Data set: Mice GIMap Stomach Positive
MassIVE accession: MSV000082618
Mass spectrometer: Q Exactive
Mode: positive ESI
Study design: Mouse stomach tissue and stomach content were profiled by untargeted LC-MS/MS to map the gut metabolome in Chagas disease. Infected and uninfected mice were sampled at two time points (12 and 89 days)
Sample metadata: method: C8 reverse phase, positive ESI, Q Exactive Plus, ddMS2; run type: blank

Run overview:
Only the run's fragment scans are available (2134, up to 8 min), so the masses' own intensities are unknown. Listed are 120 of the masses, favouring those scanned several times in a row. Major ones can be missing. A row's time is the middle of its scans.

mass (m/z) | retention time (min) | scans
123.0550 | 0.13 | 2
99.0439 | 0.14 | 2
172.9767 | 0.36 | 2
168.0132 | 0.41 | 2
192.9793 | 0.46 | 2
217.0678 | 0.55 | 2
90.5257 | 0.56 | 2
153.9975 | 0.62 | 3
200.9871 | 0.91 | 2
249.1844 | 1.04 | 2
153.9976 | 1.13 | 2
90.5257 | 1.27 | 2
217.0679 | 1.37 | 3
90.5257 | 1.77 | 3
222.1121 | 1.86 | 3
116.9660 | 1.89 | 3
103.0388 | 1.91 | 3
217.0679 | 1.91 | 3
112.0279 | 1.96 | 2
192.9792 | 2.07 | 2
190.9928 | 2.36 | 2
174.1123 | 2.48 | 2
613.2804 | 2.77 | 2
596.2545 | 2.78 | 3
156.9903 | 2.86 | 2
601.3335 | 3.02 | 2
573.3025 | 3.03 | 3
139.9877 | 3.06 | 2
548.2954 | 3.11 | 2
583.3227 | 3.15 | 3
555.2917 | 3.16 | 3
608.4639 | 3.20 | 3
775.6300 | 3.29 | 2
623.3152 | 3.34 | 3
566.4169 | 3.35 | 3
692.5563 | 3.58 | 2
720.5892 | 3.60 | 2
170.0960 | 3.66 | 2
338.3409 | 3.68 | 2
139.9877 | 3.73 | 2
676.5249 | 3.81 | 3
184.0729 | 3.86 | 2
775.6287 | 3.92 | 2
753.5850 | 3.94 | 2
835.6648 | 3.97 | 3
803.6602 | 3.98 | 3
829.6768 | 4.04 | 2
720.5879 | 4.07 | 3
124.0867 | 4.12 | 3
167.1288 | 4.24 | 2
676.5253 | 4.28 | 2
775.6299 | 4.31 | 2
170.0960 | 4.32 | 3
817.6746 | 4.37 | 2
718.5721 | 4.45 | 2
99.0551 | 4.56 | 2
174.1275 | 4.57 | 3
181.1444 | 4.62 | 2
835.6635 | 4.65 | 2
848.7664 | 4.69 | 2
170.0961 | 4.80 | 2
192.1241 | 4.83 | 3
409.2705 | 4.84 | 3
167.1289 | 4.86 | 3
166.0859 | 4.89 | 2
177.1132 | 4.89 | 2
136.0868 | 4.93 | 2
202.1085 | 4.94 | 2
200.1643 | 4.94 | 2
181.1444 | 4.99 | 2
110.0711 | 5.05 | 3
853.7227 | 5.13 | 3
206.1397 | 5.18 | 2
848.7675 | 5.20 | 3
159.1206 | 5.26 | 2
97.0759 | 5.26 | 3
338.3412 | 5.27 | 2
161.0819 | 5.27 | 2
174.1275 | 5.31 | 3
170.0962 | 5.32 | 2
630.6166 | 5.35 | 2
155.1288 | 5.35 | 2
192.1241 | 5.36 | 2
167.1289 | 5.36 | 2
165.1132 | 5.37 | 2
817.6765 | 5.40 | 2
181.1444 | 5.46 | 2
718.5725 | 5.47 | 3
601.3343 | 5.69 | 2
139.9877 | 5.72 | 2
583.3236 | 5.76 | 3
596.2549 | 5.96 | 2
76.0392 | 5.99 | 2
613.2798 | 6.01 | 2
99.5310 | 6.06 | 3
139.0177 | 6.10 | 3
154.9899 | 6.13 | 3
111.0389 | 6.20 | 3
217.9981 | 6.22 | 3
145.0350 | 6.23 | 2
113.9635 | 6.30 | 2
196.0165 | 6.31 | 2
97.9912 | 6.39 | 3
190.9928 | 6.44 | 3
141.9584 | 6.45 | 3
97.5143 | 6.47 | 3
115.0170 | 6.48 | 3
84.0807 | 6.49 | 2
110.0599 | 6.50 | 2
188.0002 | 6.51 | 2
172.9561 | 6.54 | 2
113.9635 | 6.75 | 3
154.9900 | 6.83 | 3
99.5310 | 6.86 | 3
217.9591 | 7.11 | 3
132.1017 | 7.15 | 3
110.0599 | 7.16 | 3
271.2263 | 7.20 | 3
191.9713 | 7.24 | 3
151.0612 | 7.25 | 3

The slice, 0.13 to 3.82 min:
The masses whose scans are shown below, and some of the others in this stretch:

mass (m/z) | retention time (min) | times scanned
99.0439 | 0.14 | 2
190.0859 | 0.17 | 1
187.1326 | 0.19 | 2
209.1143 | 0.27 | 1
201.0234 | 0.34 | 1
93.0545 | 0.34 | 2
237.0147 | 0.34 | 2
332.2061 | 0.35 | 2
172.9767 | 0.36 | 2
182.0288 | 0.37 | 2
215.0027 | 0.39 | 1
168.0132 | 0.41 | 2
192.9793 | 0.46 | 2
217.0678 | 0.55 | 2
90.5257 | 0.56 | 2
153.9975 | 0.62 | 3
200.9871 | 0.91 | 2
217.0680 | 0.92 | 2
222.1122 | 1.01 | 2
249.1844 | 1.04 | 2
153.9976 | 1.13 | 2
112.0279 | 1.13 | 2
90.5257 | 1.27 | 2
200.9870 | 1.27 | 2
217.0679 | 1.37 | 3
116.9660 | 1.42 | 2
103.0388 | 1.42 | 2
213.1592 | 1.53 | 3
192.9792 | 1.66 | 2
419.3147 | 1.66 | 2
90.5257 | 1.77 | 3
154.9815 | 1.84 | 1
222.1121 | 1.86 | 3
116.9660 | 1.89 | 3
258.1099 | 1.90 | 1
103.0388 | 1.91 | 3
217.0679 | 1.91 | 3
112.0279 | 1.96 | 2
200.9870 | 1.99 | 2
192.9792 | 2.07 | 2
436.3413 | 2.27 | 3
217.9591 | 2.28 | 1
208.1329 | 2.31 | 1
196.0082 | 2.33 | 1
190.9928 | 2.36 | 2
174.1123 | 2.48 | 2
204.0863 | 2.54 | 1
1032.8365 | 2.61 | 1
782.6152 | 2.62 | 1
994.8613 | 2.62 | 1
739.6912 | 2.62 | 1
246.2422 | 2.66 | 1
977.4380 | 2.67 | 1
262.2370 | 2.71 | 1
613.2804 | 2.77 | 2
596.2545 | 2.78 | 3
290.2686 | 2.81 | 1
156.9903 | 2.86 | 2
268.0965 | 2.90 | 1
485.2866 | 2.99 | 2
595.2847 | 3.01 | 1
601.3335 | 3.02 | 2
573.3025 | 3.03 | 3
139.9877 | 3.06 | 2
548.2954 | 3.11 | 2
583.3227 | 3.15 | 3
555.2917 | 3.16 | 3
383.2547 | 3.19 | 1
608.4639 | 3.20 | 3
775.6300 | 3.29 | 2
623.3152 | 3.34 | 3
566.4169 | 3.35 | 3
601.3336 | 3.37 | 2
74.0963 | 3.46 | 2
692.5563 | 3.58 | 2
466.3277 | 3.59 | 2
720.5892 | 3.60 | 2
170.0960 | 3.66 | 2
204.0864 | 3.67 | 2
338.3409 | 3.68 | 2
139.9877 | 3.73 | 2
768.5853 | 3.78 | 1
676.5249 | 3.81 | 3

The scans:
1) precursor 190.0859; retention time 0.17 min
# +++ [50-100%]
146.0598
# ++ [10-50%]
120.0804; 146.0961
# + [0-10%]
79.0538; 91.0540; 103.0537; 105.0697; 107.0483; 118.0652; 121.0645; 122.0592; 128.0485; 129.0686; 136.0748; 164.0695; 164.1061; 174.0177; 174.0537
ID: Composition C11H12NO2+; not identified further.
Assigned peaks:
- 174.0537: C10H8NO2+ (loss of CH4)
- 164.0695: C9H10NO2+ (loss of C2H2)
- 146.0961: C10H12N+ (loss of CO2)
- 146.0598: C9H8NO+ (loss of C2H4O)
- 136.0748: C8H10NO+ (loss of C3H2O)
- 128.0485: C9H6N+ (loss of C2H6O2)
- 121.0645: C8H9O+ (loss of C3H3NO)
- 120.0804: C8H10N+ (loss of C3H2O2)
- 118.0652: C8H8N+ (loss of C3H4O2)
- 105.0697: C8H9+ (loss of C3H3NO2)
- 103.0537: C8H7+ (loss of C3H5NO2)
- 91.0540: C7H7+ (loss of C4H5NO2)
- 79.0538: C6H7+ (loss of C5H5NO2)

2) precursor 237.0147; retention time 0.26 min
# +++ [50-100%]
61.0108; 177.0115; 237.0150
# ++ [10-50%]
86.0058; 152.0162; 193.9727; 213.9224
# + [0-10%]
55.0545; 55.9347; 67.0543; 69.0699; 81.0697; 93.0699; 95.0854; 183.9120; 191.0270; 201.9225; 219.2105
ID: [M+H]+ of C10H8N2OS2; best candidate, uncertain: 2-(4,5-dihydro-1,3-thiazol-2-yl)-1,3-benzothiazol-6-ol, Oc1ccc2nc(C3=NCCS3)sc2c1. Class: Benzothiazoles.
Assigned peaks:
- 237.0150: precursor
- 191.0270: C9H7N2OS+ (loss of CH2S)
- 177.0115: C8H5N2OS+ (loss of C2H4S)
- 152.0162: C7H6NOS+ (loss of C3H3NS)
- 86.0058: C3H4NS+ (loss of C7H5NOS)
- 61.0108: C2H5S+ (loss of C8H4N2OS)
Chance of each structure for C10H8N2OS2 [M+H]+:
- 2-(4,5-dihydro-1,3-thiazol-2-yl)-1,3-benzothiazol-6-ol, Oc1ccc2nc(C3=NCCS3)sc2c1 (52%)
- 2-(4,5-dihydro-1,3-thiazol-2-yl)-1,2-benzothiazol-3-one, O=c1c2ccccc2sn1C1=NCCS1 (4%)
- 2-(4,5-dihydro-1,3-thiazol-2-yl)-1,3-benzothiazol-4-ol, Oc1cccc2sc(C3=NCCS3)nc12 (4%)
- something else (40%)

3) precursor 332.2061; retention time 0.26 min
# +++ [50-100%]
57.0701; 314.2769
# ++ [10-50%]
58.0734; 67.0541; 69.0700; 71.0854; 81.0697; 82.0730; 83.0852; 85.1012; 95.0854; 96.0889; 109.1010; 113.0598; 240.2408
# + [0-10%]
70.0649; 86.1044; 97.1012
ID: By mass alone: 113.0598 C6H9O2+, 109.1010 C8H13+, 97.1012 C7H13+, 95.0854 C7H11+, 85.1012 C6H13+, 83.0852 C6H11+, 81.0697 C6H9+, 71.0854 C5H11+, 70.0649 C4H8N+, 69.0700 C5H9+, 67.0541 C5H7+, 57.0701 C4H9+.

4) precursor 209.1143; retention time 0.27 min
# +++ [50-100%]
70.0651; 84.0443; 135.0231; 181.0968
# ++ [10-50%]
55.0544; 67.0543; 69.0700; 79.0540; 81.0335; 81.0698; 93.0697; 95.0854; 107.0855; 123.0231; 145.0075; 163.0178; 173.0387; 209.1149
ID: By mass alone: 95.0854 C7H11+, 81.0698 C6H9+, 70.0651 C4H8N+, 69.0700 C5H9+, 67.0543 C5H7+, 55.0544 C4H7+.

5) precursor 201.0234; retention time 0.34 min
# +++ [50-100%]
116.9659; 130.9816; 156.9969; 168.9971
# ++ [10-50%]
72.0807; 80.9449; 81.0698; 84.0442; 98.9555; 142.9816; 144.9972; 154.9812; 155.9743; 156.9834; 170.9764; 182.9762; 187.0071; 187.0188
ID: Mass differences fit CH4O to 168.9971, C2H6O to 154.9812. By mass alone: 81.0698 C6H9+.

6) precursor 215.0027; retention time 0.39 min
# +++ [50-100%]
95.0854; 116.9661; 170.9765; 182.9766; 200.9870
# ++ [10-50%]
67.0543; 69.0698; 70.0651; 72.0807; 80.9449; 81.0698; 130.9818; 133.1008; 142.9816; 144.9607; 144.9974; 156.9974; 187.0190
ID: Mass differences fit CH4O to 182.9766.

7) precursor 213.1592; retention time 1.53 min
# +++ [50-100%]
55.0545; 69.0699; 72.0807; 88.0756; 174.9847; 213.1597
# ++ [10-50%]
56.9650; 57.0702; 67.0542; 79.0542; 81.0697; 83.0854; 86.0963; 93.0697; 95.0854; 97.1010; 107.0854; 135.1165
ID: Best ion formula, uncertain: C11H21N2O2+.
Assigned peaks:
- 213.1597: precursor
- 135.1165: C10H15+ (loss of CH6N2O2)
- 107.0854: C8H11+ (loss of C3H10N2O2)
- 97.1010: C7H13+ (loss of C4H8N2O2)
- 95.0854: C7H11+ (loss of C4H10N2O2)
- 93.0697: C7H9+ (loss of C4H12N2O2)
- 88.0756: C4H10NO+ (loss of C7H11NO)
- 86.0963: C5H12N+ (loss of C6H9NO2)
- 83.0854: C6H11+ (loss of C5H10N2O2)
- 81.0697: C6H9+ (loss of C5H12N2O2)
- 79.0542: C6H7+ (loss of C5H14N2O2)
- 72.0807: C4H10N+ (loss of C7H11NO2)
- 69.0699: C5H9+ (loss of C6H12N2O2)
- 67.0542: C5H7+ (loss of C6H14N2O2)
- 57.0702: C4H9+ (loss of C7H12N2O2)
- 55.0545: C4H7+ (loss of C7H14N2O2)

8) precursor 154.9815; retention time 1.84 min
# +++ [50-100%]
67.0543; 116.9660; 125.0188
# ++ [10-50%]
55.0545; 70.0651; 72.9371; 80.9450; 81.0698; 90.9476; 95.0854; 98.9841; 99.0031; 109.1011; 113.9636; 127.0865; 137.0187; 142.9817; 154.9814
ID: Not annotated.

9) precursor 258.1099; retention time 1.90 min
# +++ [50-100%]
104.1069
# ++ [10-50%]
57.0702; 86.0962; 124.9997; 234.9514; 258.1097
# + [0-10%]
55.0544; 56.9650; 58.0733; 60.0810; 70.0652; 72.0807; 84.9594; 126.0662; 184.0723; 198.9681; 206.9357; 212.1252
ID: Composition C8H21NO6P+; not identified further. Class: Glycerophospholipids.
Assigned peaks:
- 258.1097: precursor
- 184.0723: C5H15NO4P+ (loss of C3H6O2)
- 124.9997: C2H6O4P+ (loss of C6H15NO2)
- 104.1069: C5H14NO+ (loss of C3H7O5P)
- 86.0962: C5H12N+ (loss of C3H9O6P)
- 72.0807: C4H10N+ (loss of C4H11O6P)
- 70.0652: C4H8N+
- 60.0810: C3H10N+ (loss of C5H11O6P)
- 57.0702: C4H9+
- 55.0544: C4H7+

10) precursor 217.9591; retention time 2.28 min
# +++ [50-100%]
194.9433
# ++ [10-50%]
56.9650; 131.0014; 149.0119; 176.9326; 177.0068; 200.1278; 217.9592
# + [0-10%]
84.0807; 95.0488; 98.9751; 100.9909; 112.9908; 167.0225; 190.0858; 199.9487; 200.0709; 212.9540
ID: Likely salt cluster ion: C4H7NO3NaK2+.

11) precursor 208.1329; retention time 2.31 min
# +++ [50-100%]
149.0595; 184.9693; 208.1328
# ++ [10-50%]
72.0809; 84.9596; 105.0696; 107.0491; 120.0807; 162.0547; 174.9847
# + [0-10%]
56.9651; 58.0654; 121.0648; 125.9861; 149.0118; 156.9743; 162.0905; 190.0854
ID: Composition C12H18NO2+; not identified further. Another ion of the same compound would help confirm this.
Assigned peaks:
- 208.1328: precursor
- 162.0905: C10H12NO+ (loss of C2H6O)
- 149.0595: C9H9O2+ (loss of C3H9N)
- 121.0648: C8H9O+ (loss of C4H9NO)
- 120.0807: C8H10N+ (loss of C4H8O2)
- 107.0491: C7H7O+ (loss of C5H11NO)
- 105.0696: C8H9+ (loss of C4H9NO2)
- 72.0809: C4H10N+ (loss of C8H8O2)
- 58.0654: C3H8N+ (loss of C9H10O2)

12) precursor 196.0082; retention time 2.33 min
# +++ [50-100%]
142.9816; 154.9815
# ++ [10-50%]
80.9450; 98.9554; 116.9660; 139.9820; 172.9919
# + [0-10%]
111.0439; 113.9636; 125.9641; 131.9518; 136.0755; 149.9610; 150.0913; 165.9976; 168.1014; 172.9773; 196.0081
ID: Reads as inorganic or metal-containing ion.

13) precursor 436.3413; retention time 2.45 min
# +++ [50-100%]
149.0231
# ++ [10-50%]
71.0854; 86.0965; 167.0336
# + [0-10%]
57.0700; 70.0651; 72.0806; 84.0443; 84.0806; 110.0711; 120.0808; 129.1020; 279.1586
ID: Ion C26H46NO4+, likely [M+NH4]+ of C26H42O4; structure open. Class: Benzene and substituted derivatives.
Assigned peaks:
- 167.0336: C8H7O4+
- 149.0231: C8H5O3+
- 71.0854: C5H11+
- 57.0700: C4H9+
Chance of each structure for C26H42O4 [M+NH4]+:
- Dinonyl phthalate, CCCCCCCCCOC(=O)c1ccccc1C(=O)OCCCCCCCCC (11%)
- Octyl decyl phthalate, CCCCCCCCCCOC(=O)c1ccccc1C(=O)OCCCCCCCC (5%)
- 1-O-heptyl 2-O-undecyl benzene-1,2-dicarboxylate, CCCCCCCCCCCOC(=O)c1ccccc1C(=O)OCCCCCCC (4%)
- bis(2-ethylheptyl) benzene-1,2-dicarboxylate, CCCCCC(CC)COC(=O)c1ccccc1C(=O)OCC(CC)CCCCC (3%)
- something else (77%)

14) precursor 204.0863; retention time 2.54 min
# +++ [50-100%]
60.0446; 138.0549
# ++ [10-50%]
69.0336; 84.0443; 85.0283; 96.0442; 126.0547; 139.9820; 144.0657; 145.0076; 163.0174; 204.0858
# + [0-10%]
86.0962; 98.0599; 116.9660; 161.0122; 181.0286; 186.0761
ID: [M+H-H2O]+ of C8H15NO6; probably N-acetylglucosamine, CC(=O)NC1C(O)OC(CO)C(O)C1O or a near isomer. Class: Organooxygen compounds.
Assigned peaks:
- 204.0858: precursor
- 186.0761: C8H12NO4+ (loss of H2O)
- 144.0657: C6H10NO3+ (loss of C2H4O2)
- 138.0549: C7H8NO2+
- 126.0547: C6H8NO2+ (loss of C2H6O3)
- 98.0599: C5H8NO+ (loss of C3H6O4)
- 96.0442: C5H6NO+ (loss of C3H8O4)
- 86.0962: C5H12N+ (loss of C3H2O5)
- 85.0283: C4H5O2+ (loss of C4H9NO3)
- 84.0443: C4H6NO+ (loss of C4H8O4)
- 69.0336: C4H5O+ (loss of C4H9NO4)
- 60.0446: C2H6NO+ (loss of C6H8O4)
Chance of each structure:
- N-acetylglucosamine, CC(=O)NC1C(O)OC(CO)C(O)C1O as [M+H-H2O]+ (28%)
- N-Acetyl-glucopyranosylamine, CC(=O)NC1OC(CO)C(O)C(O)C1O as [M+H-H2O]+ (10%)
- CC1=NC2C(O1)OC(CO)C(O)C2O as [M+H]+ (4%)
- something else (58%)

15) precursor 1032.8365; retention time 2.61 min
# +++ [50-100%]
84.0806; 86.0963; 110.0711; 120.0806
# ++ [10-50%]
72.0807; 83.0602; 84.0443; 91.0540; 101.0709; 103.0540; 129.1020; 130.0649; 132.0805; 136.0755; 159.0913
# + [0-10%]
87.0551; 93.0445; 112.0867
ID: By mass alone: 159.0913 C10H11N2+, 136.0755 C8H10NO+, 132.0805 C9H10N+, 130.0649 C9H8N+, 129.1020 C6H13N2O+, 120.0806 C8H10N+, 112.0867 C5H10N3+, 110.0711 C5H8N3+, 103.0540 C8H7+, 101.0709 C4H9N2O+, 93.0445 C5H5N2+, 91.0540 C7H7+, 87.0551 C3H7N2O+, 86.0963 C5H12N+, 84.0806 C5H10N+, 84.0443 C4H6NO+, 83.0602 C4H7N2+, 72.0807 C4H10N+.

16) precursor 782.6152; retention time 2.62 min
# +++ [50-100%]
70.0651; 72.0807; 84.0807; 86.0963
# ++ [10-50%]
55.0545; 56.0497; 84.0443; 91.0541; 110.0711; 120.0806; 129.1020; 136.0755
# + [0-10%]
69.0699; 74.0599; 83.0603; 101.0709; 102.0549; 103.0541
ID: By mass alone: 136.0755 C8H10NO+, 129.1020 C6H13N2O+, 120.0806 C8H10N+, 110.0711 C5H8N3+, 103.0541 C8H7+, 102.0549 C4H8NO2+, 101.0709 C4H9N2O+, 91.0541 C7H7+, 86.0963 C5H12N+, 84.0807 C5H10N+, 84.0443 C4H6NO+, 83.0603 C4H7N2+, 74.0599 C3H8NO+, 72.0807 C4H10N+, 70.0651 C4H8N+, 69.0699 C5H9+, 56.0497 C3H6N+, 55.0545 C4H7+.

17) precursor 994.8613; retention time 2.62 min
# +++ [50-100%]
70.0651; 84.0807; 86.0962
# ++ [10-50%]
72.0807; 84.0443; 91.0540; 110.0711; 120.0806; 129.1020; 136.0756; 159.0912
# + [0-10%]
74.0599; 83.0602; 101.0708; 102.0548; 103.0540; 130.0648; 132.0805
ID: By mass alone: 159.0912 C10H11N2+, 136.0756 C8H10NO+, 132.0805 C9H10N+, 130.0648 C9H8N+, 129.1020 C6H13N2O+, 120.0806 C8H10N+, 110.0711 C5H8N3+, 103.0540 C8H7+, 102.0548 C4H8NO2+, 101.0708 C4H9N2O+, 91.0540 C7H7+, 86.0962 C5H12N+, 84.0807 C5H10N+, 84.0443 C4H6NO+, 83.0602 C4H7N2+, 74.0599 C3H8NO+, 72.0807 C4H10N+, 70.0651 C4H8N+.

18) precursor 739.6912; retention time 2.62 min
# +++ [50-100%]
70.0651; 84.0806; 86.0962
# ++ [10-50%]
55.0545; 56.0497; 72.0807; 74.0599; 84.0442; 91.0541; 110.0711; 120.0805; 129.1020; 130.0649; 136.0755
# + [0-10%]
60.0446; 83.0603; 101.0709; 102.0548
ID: Ranked ion formulas (unconfirmed): C45H91N2O5+, score 0.60. If C45H91N2O5+: assigned ions: 136.0755 C8H10NO+, 130.0649 C9H8N+, 129.1020 C6H13N2O+, 120.0805 C8H10N+, 102.0548 C4H8NO2+, 101.0709 C4H9N2O+, 91.0541 C7H7+, 86.0962 C5H12N+, 84.0806 C5H10N+, 84.0442 C4H6NO+, 83.0603 C4H7N2+, 74.0599 C3H8NO+, 72.0807 C4H10N+, 70.0651 C4H8N+, 60.0446 C2H6NO+, 56.0497 C3H6N+, 55.0545 C4H7+.

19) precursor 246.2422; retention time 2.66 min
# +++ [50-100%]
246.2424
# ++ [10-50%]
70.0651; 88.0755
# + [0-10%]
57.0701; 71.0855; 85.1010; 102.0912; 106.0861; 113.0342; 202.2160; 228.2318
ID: Composition C14H32NO2+; not identified further.
Assigned peaks:
- 246.2424: precursor
- 228.2318: C14H30NO+ (loss of H2O)
- 202.2160: C12H28NO+ (loss of C2H4O)
- 85.1010: C6H13+ (loss of C8H19NO2)
- 71.0855: C5H11+ (loss of C9H21NO2)
- 57.0701: C4H9+ (loss of C10H23NO2)

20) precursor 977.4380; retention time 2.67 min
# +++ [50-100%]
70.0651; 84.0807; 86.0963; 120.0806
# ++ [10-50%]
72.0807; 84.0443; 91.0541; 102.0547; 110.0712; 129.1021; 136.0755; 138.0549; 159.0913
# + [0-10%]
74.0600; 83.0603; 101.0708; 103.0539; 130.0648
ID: By mass alone: 159.0913 C10H11N2+, 138.0549 C7H8NO2+, 136.0755 C8H10NO+, 130.0648 C9H8N+, 129.1021 C6H13N2O+, 120.0806 C8H10N+, 110.0712 C5H8N3+, 103.0539 C8H7+, 102.0547 C4H8NO2+, 101.0708 C4H9N2O+, 91.0541 C7H7+, 86.0963 C5H12N+, 84.0807 C5H10N+, 84.0443 C4H6NO+, 83.0603 C4H7N2+, 74.0600 C3H8NO+, 72.0807 C4H10N+, 70.0651 C4H8N+.

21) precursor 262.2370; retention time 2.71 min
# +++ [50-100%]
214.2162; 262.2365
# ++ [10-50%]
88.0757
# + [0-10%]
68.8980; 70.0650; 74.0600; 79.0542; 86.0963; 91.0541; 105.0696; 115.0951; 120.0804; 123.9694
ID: Best ion formula, uncertain: C14H32NO3+.
Assigned peaks:
- 262.2365: precursor
- 214.2162: C13H28NO+ (loss of CH4O2)
- 105.0696: C8H9+
- 91.0541: C7H7+
- 88.0757: C4H10NO+ (loss of C10H22O2)
- 86.0963: C5H12N+ (loss of C9H20O3)
- 79.0542: C6H7+
- 74.0600: C3H8NO+ (loss of C11H24O2)
- 70.0650: C4H8N+
Chance of each structure for C14H28O3 [M+NH4]+:
- 13-methoxytridecanoic acid, COCCCCCCCCCCCCC(=O)O (4%)
- methyl 13-hydroxytridecanoate, COC(=O)CCCCCCCCCCCCO (3%)
- 14-hydroxytetradecanoate, O=C(O)CCCCCCCCCCCCCO (3%)
- something else (90%)

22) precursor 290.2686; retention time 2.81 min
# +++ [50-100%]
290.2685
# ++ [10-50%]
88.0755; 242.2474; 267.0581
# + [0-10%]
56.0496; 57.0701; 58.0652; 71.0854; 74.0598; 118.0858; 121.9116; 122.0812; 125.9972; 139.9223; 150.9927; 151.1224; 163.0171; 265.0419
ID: Composition C16H36NO3+; not identified further. Class: Organonitrogen compounds.
Assigned peaks:
- 290.2685: precursor
- 242.2474: C15H32NO+ (loss of CH4O2)
- 122.0812: C4H12NO3+ (loss of C12H24)
- 118.0858: C5H12NO2+ (loss of C11H24O)
- 88.0755: C4H10NO+
- 74.0598: C3H8NO+
- 71.0854: C5H11+
- 58.0652: C3H8N+
- 57.0701: C4H9+
- 56.0496: C3H6N+
Chance of each structure for C16H35NO3 [M+H]+:
- N,N-bis(2-hydroxyethyl)dodecan-1-amine oxide, CCCCCCCCCCCC[N+]([O-])(CCO)CCO (52%)
- something else (48%)

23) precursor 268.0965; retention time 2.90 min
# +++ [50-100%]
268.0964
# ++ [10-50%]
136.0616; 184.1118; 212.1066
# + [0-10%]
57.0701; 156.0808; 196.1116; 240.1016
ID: Composition C16H14NO3+; not identified further. Class: Coumarins and derivatives. Possibly formed in the source.
Assigned peaks:
- 268.0964: precursor
- 240.1016: C15H14NO2+ (loss of CO)
- 212.1066: C14H14NO+ (loss of C2O2)
- 184.1118: C13H14N+ (loss of C3O3)

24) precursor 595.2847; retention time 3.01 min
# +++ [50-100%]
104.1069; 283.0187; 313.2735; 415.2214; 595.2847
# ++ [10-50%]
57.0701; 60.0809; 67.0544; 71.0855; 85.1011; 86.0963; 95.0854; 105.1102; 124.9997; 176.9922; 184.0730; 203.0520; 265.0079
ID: Mass differences fit C6H12O6 to 415.2214. By mass alone: 104.1069 C5H14NO+, 95.0854 C7H11+, 86.0963 C5H12N+, 85.1011 C6H13+, 71.0855 C5H11+, 67.0544 C5H7+, 60.0809 C3H10N+, 57.0701 C4H9+.

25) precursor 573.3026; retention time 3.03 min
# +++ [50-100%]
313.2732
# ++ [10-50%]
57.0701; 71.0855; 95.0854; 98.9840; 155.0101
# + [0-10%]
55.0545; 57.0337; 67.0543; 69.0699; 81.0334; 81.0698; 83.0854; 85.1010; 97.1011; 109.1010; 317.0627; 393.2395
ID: A weak lead: LPI 16:0, C25H49O12P, [M+H]+.
Assigned peaks:
- 393.2395: C19H38O6P+ (loss of C6H12O6)
- 313.2732: C19H37O3+
- 155.0101: C3H8O5P+
- 109.1010: C8H13+
- 98.9840: H4O4P+
- 95.0854: C7H11+
- 85.1010: C6H13+
- 83.0854: C6H11+
- 81.0698: C6H9+
- 81.0334: C5H5O+
- 71.0855: C5H11+
- 69.0699: C5H9+
- 67.0543: C5H7+
- 57.0701: C4H9+
- 57.0337: C3H5O+

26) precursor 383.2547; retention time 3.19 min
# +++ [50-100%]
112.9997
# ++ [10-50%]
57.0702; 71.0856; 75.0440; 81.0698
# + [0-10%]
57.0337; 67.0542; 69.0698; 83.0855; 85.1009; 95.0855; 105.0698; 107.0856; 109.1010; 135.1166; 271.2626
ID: By mass alone: 95.0855 C7H11+, 85.1009 C6H13+, 81.0698 C6H9+, 75.0440 C3H7O2+, 71.0856 C5H11+, 69.0698 C5H9+, 67.0542 C5H7+, 57.0702 C4H9+, 57.0337 C3H5O+. Ranked ion formulas (unconfirmed): C18H40O6P+, score 0.25; C23H36NaO3+, score 0.09.

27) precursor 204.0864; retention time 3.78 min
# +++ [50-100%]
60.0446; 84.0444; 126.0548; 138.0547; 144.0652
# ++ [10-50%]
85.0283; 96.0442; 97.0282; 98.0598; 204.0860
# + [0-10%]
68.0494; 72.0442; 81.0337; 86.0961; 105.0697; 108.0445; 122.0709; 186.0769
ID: Neutral formula C8H15NO6 ([M+H-H2O]+); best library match N-acetylglucosamine, SMILES C(C)(=O)NC1C(O)OC(CO)C(O)C1O. Could also be N-Acetyl-D-Mannosamine (CC(=O)NC(C=O)C(O)C(O)C(O)CO). Class: Organic oxygen compounds / Organooxygen compounds.
Assigned peaks:
- 204.0860: precursor
- 144.0652: C6H10NO3+ (loss of C2H4O2)
- 138.0547: C7H8NO2+
- 126.0548: C6H8NO2+ (loss of C2H6O3)
- 108.0445: C6H6NO+
- 98.0598: C5H8NO+ (loss of C3H6O4)
- 97.0282: C5H5O2+ (loss of C3H9NO3)
- 96.0442: C5H6NO+ (loss of C3H8O4)
- 84.0444: C4H6NO+ (loss of C4H8O4)
- 81.0337: C5H5O+ (loss of C3H9NO4)
- 72.0442: C3H6NO+ (loss of C5H8O4)
- 68.0494: C4H6N+ (loss of C4H8O5)
- 60.0446: C2H6NO+ (loss of C6H8O4)

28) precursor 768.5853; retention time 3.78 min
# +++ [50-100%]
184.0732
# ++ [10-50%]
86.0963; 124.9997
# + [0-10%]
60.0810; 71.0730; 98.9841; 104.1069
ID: Composition C44H83NO7P+; not identified further. Class: Glycerophospholipids.
Assigned peaks:
- 184.0732: C5H15NO4P+
- 124.9997: C2H6O4P+
- 104.1069: C5H14NO+
- 86.0963: C5H12N+
- 60.0810: C3H10N+

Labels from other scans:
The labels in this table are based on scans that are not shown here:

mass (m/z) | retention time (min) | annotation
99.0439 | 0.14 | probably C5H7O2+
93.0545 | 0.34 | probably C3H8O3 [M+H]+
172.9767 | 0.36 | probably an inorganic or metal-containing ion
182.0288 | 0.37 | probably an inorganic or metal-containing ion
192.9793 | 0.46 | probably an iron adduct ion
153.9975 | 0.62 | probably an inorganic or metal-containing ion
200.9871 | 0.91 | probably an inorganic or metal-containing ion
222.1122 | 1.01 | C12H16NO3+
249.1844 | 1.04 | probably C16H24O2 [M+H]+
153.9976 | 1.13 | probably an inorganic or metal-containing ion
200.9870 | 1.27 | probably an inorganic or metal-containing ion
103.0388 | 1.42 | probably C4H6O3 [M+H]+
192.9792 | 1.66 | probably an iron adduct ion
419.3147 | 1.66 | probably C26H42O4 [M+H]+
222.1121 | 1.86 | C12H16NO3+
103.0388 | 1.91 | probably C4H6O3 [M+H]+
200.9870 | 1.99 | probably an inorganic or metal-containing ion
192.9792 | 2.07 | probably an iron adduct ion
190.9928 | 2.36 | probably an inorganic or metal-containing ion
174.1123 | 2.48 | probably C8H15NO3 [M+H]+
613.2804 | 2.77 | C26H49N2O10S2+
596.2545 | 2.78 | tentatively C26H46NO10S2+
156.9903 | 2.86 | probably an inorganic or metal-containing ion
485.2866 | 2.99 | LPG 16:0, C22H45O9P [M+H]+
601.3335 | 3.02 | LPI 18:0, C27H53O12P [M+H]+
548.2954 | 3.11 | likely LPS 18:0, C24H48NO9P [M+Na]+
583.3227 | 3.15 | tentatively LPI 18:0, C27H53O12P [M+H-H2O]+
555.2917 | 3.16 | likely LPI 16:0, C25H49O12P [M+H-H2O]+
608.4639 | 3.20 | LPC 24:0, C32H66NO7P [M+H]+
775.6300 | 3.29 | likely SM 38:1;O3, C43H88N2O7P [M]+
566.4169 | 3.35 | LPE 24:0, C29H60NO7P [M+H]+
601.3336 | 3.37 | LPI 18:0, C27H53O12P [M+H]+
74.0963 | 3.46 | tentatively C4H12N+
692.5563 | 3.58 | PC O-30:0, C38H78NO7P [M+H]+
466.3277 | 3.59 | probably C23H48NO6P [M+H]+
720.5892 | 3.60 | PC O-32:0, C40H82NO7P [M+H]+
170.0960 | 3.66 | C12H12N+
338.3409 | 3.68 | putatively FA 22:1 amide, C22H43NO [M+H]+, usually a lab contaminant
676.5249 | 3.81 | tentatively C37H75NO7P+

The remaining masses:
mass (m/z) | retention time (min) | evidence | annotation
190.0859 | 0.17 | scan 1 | C11H12NO2+
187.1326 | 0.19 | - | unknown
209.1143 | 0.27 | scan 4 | unknown
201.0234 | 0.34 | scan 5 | unknown
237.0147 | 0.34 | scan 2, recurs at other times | tentatively 2-(4,5-dihydro-1,3-thiazol-2-yl)-1,3-benzothiazol-6-ol, C10H8N2OS2 [M+H]+ (perhaps background, or a peak's tail)
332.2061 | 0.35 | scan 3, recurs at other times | unknown (perhaps background, or a peak's tail)
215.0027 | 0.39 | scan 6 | unknown
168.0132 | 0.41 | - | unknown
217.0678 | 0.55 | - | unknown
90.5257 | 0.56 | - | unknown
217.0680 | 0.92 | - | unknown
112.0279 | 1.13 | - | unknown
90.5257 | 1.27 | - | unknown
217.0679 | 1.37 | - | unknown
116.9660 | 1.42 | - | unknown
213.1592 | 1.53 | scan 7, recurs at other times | tentatively C11H21N2O2+ (perhaps background, or a peak's tail)
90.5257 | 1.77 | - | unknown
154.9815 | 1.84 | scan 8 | unknown
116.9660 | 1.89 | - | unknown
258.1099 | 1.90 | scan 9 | C8H21NO6P+
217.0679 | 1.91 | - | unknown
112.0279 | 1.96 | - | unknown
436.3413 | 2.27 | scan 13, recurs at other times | probably C26H42O4 [M+NH4]+ (perhaps background, or a peak's tail)
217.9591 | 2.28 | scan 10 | probably a salt cluster ion
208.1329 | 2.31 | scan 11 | probably C12H18NO2+
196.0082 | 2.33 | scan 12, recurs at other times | probably an inorganic or metal-containing ion (perhaps background, or a peak's tail)
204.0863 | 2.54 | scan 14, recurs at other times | likely N-acetylglucosamine or an isomer, C8H15NO6 [M+H-H2O]+ (perhaps background, or a peak's tail)
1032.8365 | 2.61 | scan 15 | unknown
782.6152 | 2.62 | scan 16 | unknown
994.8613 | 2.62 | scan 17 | unknown
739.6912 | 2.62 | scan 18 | unknown
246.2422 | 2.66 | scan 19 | C14H32NO2+
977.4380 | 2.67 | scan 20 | unknown
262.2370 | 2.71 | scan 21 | tentatively C14H32NO3+
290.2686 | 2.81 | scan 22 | C16H36NO3+
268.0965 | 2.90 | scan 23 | C16H14NO3+
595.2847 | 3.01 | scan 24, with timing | probably [M+Na]+ of the molecule that gives 573.3025 (tentatively LPI 16:0)
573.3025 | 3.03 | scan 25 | tentatively LPI 16:0, C25H49O12P [M+H]+
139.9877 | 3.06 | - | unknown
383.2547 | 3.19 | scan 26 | unknown
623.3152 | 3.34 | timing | probably [M+Na]+ of the molecule that gives 601.3336 (LPI 18:0)
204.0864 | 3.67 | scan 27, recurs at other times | putatively N-acetylglucosamine or an isomer, C8H15NO6 [M+H-H2O]+ (perhaps background, or a peak's tail)
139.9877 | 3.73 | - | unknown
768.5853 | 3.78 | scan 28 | C44H83NO7P+

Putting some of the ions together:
- At 3.03 min, 2 masses probably come from one molecule, tentatively LPI 16:0 (C25H49O12P): 573.3025 [M+H]+ and 595.2847 [M+Na]+.
- At 3.37 min, 2 masses probably come from one molecule, LPI 18:0 (C27H53O12P): 601.3336 [M+H]+ and 623.3152 [M+Na]+.